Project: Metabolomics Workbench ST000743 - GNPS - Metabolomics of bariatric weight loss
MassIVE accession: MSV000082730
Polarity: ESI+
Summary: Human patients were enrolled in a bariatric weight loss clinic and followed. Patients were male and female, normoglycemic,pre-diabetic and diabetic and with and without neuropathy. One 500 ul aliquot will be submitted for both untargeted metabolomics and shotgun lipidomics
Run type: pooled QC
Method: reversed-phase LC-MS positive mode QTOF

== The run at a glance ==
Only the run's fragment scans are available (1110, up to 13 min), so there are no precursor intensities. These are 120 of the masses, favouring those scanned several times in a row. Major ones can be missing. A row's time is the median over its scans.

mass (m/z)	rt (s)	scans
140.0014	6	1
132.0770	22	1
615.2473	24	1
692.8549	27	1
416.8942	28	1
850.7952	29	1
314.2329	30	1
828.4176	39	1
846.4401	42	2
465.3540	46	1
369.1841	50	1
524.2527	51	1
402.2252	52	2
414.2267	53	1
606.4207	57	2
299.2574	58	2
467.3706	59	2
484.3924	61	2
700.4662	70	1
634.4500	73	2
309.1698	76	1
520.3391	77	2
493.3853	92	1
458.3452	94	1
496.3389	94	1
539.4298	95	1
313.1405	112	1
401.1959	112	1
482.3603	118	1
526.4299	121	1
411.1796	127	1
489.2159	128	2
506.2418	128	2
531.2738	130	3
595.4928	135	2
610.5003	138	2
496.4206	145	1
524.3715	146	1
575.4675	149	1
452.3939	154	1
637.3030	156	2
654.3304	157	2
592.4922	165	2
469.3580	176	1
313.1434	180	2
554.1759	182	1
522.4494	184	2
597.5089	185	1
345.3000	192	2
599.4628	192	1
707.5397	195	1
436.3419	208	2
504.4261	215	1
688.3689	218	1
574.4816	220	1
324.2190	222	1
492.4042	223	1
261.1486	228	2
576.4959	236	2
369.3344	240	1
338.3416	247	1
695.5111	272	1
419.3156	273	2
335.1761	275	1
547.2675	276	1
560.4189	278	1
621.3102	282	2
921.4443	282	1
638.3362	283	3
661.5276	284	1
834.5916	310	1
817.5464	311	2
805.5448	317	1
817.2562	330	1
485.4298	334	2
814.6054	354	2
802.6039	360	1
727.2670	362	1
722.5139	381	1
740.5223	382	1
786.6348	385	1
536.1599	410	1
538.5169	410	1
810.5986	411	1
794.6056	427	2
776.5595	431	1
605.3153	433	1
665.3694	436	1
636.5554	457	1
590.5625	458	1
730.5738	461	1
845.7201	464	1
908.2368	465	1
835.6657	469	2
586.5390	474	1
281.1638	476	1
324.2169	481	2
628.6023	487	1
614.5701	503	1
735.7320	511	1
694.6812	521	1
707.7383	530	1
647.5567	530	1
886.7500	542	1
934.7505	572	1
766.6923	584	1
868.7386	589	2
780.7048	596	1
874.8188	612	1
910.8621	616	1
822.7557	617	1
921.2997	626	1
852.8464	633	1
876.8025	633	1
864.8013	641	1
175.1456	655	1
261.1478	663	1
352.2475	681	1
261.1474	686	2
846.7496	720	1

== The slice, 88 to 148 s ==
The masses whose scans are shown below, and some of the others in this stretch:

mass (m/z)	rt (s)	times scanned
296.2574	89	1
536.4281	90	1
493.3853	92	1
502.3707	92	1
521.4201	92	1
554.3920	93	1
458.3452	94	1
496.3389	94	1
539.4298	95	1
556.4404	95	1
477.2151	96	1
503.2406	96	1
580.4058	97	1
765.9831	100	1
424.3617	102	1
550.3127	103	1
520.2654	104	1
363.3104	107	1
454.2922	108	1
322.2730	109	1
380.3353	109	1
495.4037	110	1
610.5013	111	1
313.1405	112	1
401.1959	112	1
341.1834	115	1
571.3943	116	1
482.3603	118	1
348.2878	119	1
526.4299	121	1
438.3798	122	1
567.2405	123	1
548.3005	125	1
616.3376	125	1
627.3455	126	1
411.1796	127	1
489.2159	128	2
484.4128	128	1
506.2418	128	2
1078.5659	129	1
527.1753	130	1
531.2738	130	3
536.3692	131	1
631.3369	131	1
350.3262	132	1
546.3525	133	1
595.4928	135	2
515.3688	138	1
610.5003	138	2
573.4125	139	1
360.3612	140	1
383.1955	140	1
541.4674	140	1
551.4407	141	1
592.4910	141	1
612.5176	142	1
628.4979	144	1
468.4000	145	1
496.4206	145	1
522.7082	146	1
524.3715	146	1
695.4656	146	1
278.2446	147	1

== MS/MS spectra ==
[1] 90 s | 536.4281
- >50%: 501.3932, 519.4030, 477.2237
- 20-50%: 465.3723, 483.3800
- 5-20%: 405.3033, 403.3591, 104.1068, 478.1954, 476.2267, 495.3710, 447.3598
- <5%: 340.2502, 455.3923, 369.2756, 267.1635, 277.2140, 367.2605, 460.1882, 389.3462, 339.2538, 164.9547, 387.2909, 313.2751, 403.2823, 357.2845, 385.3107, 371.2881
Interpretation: Mass differences fit NH3 to 519.4030, H2O + NH3 to 501.3932. By mass alone: 104.1068 C5H14NO+. No confident formula. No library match.

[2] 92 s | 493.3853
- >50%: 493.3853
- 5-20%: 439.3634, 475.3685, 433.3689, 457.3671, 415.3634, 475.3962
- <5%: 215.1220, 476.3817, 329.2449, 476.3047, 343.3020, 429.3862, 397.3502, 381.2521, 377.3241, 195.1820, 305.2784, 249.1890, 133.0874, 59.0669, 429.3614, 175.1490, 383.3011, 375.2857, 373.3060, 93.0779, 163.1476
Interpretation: By mass alone: 163.1476 C12H19+. No confident formula. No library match.

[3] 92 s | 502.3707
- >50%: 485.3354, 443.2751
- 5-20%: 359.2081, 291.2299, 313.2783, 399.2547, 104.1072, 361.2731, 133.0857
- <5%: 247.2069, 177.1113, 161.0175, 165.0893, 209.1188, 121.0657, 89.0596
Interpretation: Best ion formula, uncertain: C27H52NO7+. This scan alone may not settle the call.

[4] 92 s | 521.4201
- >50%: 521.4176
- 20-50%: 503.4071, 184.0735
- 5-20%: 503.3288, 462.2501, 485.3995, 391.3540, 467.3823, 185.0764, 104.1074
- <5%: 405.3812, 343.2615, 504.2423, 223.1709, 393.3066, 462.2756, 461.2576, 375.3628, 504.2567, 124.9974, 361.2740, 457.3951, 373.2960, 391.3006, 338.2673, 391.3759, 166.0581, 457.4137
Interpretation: Mass differences fit H2O to 503.4071, 2 H2O to 485.3995. By mass alone: 104.1074 C5H14NO+. No confident formula. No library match.

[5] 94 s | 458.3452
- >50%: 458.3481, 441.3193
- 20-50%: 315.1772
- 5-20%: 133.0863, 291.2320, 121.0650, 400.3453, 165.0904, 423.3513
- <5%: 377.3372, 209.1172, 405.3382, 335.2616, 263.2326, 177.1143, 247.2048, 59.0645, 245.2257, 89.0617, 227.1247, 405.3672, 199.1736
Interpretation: Mass differences fit NH3 to 441.3193. By mass alone: 133.0863 C6H13O3+. No confident formula. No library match.

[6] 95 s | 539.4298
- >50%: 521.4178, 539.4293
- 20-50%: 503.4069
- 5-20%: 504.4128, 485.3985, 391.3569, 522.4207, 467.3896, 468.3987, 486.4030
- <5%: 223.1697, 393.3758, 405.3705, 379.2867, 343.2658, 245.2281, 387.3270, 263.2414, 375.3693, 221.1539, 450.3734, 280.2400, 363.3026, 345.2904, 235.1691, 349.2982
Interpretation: Ion C32H59O6+, likely [M+H]+ of C32H58O6; structure open.
Structure candidates for C32H58O6 [M+H]+, most likely first: 0.11 13,20-dioxodotriacontanedioic acid, O=C(O)CCCCCCCCCCCC(=O)CCCCCCC(=O)CCCCCCCCCCCC(=O)O; 0.89 other
Peaks: 223.1697: C14H23O2+; 391.3569: C26H47O2+; 467.3896: C32H51O2+; 485.3985: C32H53O3+ (loss of 3 H2O); 503.4069: C32H55O4+ (loss of 2 H2O); 521.4178: C32H57O5+ (loss of H2O); 539.4293: C32H59O6+ precursor

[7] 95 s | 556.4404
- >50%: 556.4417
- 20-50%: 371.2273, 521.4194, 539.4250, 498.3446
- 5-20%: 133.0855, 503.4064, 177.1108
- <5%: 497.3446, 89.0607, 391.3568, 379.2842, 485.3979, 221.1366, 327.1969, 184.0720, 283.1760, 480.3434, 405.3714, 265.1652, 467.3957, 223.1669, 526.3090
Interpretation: [M+NH4]+ of C28H58O9; a weak lead is Octaethylene glycol monododecyl ether, CCCCCCCCCCCCOCCOCCOCCOCCOCCOCCOCCOCCO or something close to it.

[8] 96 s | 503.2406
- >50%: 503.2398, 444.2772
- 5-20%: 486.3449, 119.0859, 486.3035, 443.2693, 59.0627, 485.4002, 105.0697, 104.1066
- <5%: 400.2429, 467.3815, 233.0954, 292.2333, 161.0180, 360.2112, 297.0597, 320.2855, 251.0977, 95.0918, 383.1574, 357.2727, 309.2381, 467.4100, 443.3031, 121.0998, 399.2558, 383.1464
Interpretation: By mass alone: 119.0859 C9H11+, 105.0697 C8H9+, 104.1066 C5H14NO+. No confident formula. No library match.

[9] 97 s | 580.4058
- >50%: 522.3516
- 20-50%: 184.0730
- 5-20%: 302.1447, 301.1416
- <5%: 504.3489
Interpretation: Best ion formula, uncertain: C27H59NNaO10+. Another ion of the same compound would help confirm this.

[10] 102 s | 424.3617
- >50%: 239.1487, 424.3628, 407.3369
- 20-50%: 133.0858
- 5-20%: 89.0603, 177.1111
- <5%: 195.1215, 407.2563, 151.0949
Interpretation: [M+NH4]+ of C22H46O6; probably Laureth-5, CCCCCCCCCCCCOCCOCCOCCOCCOCCO or a near isomer. Likely class: Organooxygen compounds.
Peaks: 239.1487: C10H23O6+; 407.3369: C22H47O6+ (loss of NH3); 424.3628: C22H50NO6+ precursor

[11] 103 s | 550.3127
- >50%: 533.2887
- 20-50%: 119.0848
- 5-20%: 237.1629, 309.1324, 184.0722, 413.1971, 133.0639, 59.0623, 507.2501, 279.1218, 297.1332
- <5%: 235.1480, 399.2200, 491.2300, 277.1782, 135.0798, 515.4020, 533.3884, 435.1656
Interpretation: Mass differences fit NH3 to 533.2887. Tentative formulas, best first: C28H44N3O8+ 0.44. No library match.

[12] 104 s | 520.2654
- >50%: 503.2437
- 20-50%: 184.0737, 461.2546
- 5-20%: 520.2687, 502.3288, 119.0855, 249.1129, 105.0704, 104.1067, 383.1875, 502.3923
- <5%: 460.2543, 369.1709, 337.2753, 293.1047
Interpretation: By mass alone: 119.0855 C9H11+, 105.0704 C8H9+, 104.1067 C5H14NO+. No confident formula. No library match.

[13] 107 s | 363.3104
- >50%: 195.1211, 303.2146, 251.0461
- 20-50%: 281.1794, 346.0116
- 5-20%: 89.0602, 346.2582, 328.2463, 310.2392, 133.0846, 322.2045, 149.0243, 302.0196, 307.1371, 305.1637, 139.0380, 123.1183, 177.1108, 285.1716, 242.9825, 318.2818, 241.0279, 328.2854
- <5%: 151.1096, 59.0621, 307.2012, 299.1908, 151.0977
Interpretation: Ion formula C20H43O5+; adduct and structure open. This scan alone may not settle the call.

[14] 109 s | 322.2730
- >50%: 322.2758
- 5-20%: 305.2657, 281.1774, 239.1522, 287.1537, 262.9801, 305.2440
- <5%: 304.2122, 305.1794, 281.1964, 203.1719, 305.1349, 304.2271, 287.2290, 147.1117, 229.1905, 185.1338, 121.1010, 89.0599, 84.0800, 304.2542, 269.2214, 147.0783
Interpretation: Best ion formula, uncertain: C20H36NO2+.

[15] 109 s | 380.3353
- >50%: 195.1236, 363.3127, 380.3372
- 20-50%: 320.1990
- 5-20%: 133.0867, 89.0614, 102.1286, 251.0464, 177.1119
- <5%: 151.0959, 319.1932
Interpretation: [M+NH4]+ of C20H42O5; probably 3,6,9,12-Tetraoxatetracosan-1-ol, CCCCCCCCCCCCOCCOCCOCCOCCO or a near isomer. Likely class: Organooxygen compounds.
Peaks: 195.1236: C8H19O5+; 363.3127: C20H43O5+ (loss of NH3); 380.3372: C20H46NO5+ precursor

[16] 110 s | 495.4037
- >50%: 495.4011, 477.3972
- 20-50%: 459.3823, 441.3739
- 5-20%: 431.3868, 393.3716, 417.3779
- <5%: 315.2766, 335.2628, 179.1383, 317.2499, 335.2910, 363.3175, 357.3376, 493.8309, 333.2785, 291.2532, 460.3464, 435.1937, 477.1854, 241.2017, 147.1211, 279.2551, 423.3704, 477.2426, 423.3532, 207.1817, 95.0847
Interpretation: Mass differences fit 2 H2O to 459.3823, 3 H2O to 441.3739, CH2O2 + H2O to 431.3868. No confident formula. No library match.

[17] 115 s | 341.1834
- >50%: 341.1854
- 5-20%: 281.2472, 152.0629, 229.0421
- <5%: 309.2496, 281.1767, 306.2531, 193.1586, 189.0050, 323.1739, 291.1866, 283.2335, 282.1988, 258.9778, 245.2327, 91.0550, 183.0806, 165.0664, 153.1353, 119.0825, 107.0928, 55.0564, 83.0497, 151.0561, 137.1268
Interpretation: Mass differences fit H2O to 323.1739. By mass alone: 91.0550 C7H7+, 83.0497 C5H7O+. No confident formula. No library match.

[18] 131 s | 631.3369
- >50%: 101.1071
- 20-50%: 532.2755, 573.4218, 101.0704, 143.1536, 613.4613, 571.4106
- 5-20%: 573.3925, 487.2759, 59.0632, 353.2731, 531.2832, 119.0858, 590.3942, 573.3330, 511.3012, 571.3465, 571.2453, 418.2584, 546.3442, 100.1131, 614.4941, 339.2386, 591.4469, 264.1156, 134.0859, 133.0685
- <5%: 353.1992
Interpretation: By mass alone: 143.1536 C8H19N2+, 119.0858 C9H11+, 101.1071 C5H13N2+, 101.0704 C4H9N2O+, 100.1131 C6H14N+. No confident formula. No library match.

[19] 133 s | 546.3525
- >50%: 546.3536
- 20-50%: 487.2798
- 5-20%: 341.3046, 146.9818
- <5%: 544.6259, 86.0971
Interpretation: Likely the lipid LPC 18:0 (C26H54NO7P, [M+Na]+).
Peaks: 146.9818: C2H5NaO4P+; 341.3046: C21H41O3+; 487.2798: C23H45NaO7P+ (loss of C3H9N); 546.3536: C26H54NNaO7P+ precursor

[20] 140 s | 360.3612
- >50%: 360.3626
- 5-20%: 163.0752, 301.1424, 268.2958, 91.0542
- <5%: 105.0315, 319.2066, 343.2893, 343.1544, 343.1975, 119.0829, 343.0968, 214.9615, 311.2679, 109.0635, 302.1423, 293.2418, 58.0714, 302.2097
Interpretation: Best ion formula, uncertain: C25H46N+. The call may need more than this one scan.

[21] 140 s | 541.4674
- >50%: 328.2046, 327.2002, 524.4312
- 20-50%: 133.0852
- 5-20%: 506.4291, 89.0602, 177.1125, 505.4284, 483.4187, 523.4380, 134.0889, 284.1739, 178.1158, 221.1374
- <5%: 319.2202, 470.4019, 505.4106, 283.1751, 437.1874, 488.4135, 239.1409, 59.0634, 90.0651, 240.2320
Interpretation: Mass differences fit H2O + NH3 to 506.4291. By mass alone: 89.0602 C4H9O2+. No confident formula. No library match.

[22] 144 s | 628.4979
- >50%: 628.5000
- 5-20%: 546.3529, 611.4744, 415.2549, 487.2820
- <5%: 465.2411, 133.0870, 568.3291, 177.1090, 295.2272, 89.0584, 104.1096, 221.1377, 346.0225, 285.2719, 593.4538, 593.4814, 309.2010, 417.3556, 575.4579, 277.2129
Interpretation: Best ion formula, uncertain: C32H70NO10+. The call may need more than this one scan.

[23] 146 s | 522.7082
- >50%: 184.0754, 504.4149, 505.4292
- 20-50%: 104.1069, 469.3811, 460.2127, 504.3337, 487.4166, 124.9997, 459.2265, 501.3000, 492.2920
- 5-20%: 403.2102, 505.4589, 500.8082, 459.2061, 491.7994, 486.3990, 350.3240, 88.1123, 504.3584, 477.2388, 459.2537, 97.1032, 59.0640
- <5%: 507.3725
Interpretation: By mass alone: 104.1069 C5H14NO+, 88.1123 C5H14N+. No confident formula. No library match.

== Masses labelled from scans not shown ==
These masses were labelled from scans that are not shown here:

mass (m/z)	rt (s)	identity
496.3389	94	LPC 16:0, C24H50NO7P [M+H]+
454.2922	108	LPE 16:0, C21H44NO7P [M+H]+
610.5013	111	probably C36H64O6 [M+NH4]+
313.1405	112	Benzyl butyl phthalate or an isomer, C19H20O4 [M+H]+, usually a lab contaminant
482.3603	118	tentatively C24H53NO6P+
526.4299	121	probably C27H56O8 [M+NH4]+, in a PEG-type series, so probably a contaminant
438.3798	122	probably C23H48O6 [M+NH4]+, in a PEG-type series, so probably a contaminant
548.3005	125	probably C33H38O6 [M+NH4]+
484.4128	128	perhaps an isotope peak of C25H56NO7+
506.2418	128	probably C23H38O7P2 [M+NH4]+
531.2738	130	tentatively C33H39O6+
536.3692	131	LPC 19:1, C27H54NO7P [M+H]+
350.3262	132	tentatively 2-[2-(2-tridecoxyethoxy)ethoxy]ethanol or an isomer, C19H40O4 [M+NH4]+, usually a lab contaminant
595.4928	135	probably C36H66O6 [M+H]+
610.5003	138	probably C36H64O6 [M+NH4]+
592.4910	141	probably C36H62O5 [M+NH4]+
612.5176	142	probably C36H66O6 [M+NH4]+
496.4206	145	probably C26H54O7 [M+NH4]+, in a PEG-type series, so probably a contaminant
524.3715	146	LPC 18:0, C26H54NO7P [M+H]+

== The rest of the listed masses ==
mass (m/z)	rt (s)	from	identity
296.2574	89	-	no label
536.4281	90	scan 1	no label
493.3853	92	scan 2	no label
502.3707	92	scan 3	tentatively C27H52NO7+
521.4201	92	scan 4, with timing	probably [M+H-H2O]+ of the molecule that gives 539.4298 (C32H58O6)
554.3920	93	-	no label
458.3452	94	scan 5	no label
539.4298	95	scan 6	probably C32H58O6 [M+H]+
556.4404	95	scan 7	tentatively Octaethylene glycol monododecyl ether or an isomer, C28H58O9 [M+NH4]+, usually a lab contaminant
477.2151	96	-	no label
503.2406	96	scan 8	no label
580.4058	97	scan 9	tentatively C27H59NNaO10+
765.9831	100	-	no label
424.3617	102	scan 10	likely Laureth-5 or an isomer, C22H46O6 [M+NH4]+, usually a lab contaminant
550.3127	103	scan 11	no label
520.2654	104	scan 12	no label
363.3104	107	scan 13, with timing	probably [M+H]+ of the molecule that gives 380.3353 (likely 3,6,9,12-Tetraoxatetracosan-1-ol or an isomer), usually a lab contaminant
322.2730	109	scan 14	tentatively C20H36NO2+
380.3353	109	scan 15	likely 3,6,9,12-Tetraoxatetracosan-1-ol or an isomer, C20H42O5 [M+NH4]+, usually a lab contaminant
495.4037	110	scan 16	no label
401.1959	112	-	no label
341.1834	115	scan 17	no label
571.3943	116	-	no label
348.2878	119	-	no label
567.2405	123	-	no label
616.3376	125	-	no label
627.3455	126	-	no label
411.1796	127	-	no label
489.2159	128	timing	probably [M+H]+ of the molecule that gives 506.2418 (C23H38O7P2)
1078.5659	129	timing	probably [2M+NH4]+ of the molecule that gives 548.3005 (C33H38O6)
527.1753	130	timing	probably [M+K]+ of the molecule that gives 506.2418 (C23H38O7P2)
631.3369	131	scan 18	no label
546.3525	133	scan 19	likely LPC 18:0, C26H54NO7P [M+Na]+
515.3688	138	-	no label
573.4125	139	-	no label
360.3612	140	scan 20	tentatively C25H46N+
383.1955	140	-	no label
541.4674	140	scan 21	no label
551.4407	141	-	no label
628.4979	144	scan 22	tentatively C32H70NO10+, in a PEG-type series, so probably a contaminant
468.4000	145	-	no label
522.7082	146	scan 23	no label
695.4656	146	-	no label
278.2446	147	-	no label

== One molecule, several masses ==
- At 95 s, 2 masses probably come from one molecule, C32H58O6: 539.4298 [M+H]+ and 521.4201 [M+H-H2O]+.
- At 109 s, 2 masses probably come from one molecule, likely 3,6,9,12-Tetraoxatetracosan-1-ol or an isomer (C20H42O5), usually a lab contaminant: 380.3353 [M+NH4]+ and 363.3104 [M+H]+.
- At 125 s, 2 masses probably come from one molecule, C33H38O6: 548.3005 [M+NH4]+ and 1078.5659 [2M+NH4]+.
- At 128 s, 3 masses probably come from one molecule, C23H38O7P2: 506.2418 [M+NH4]+, 489.2159 [M+H]+ and 527.1753 [M+K]+.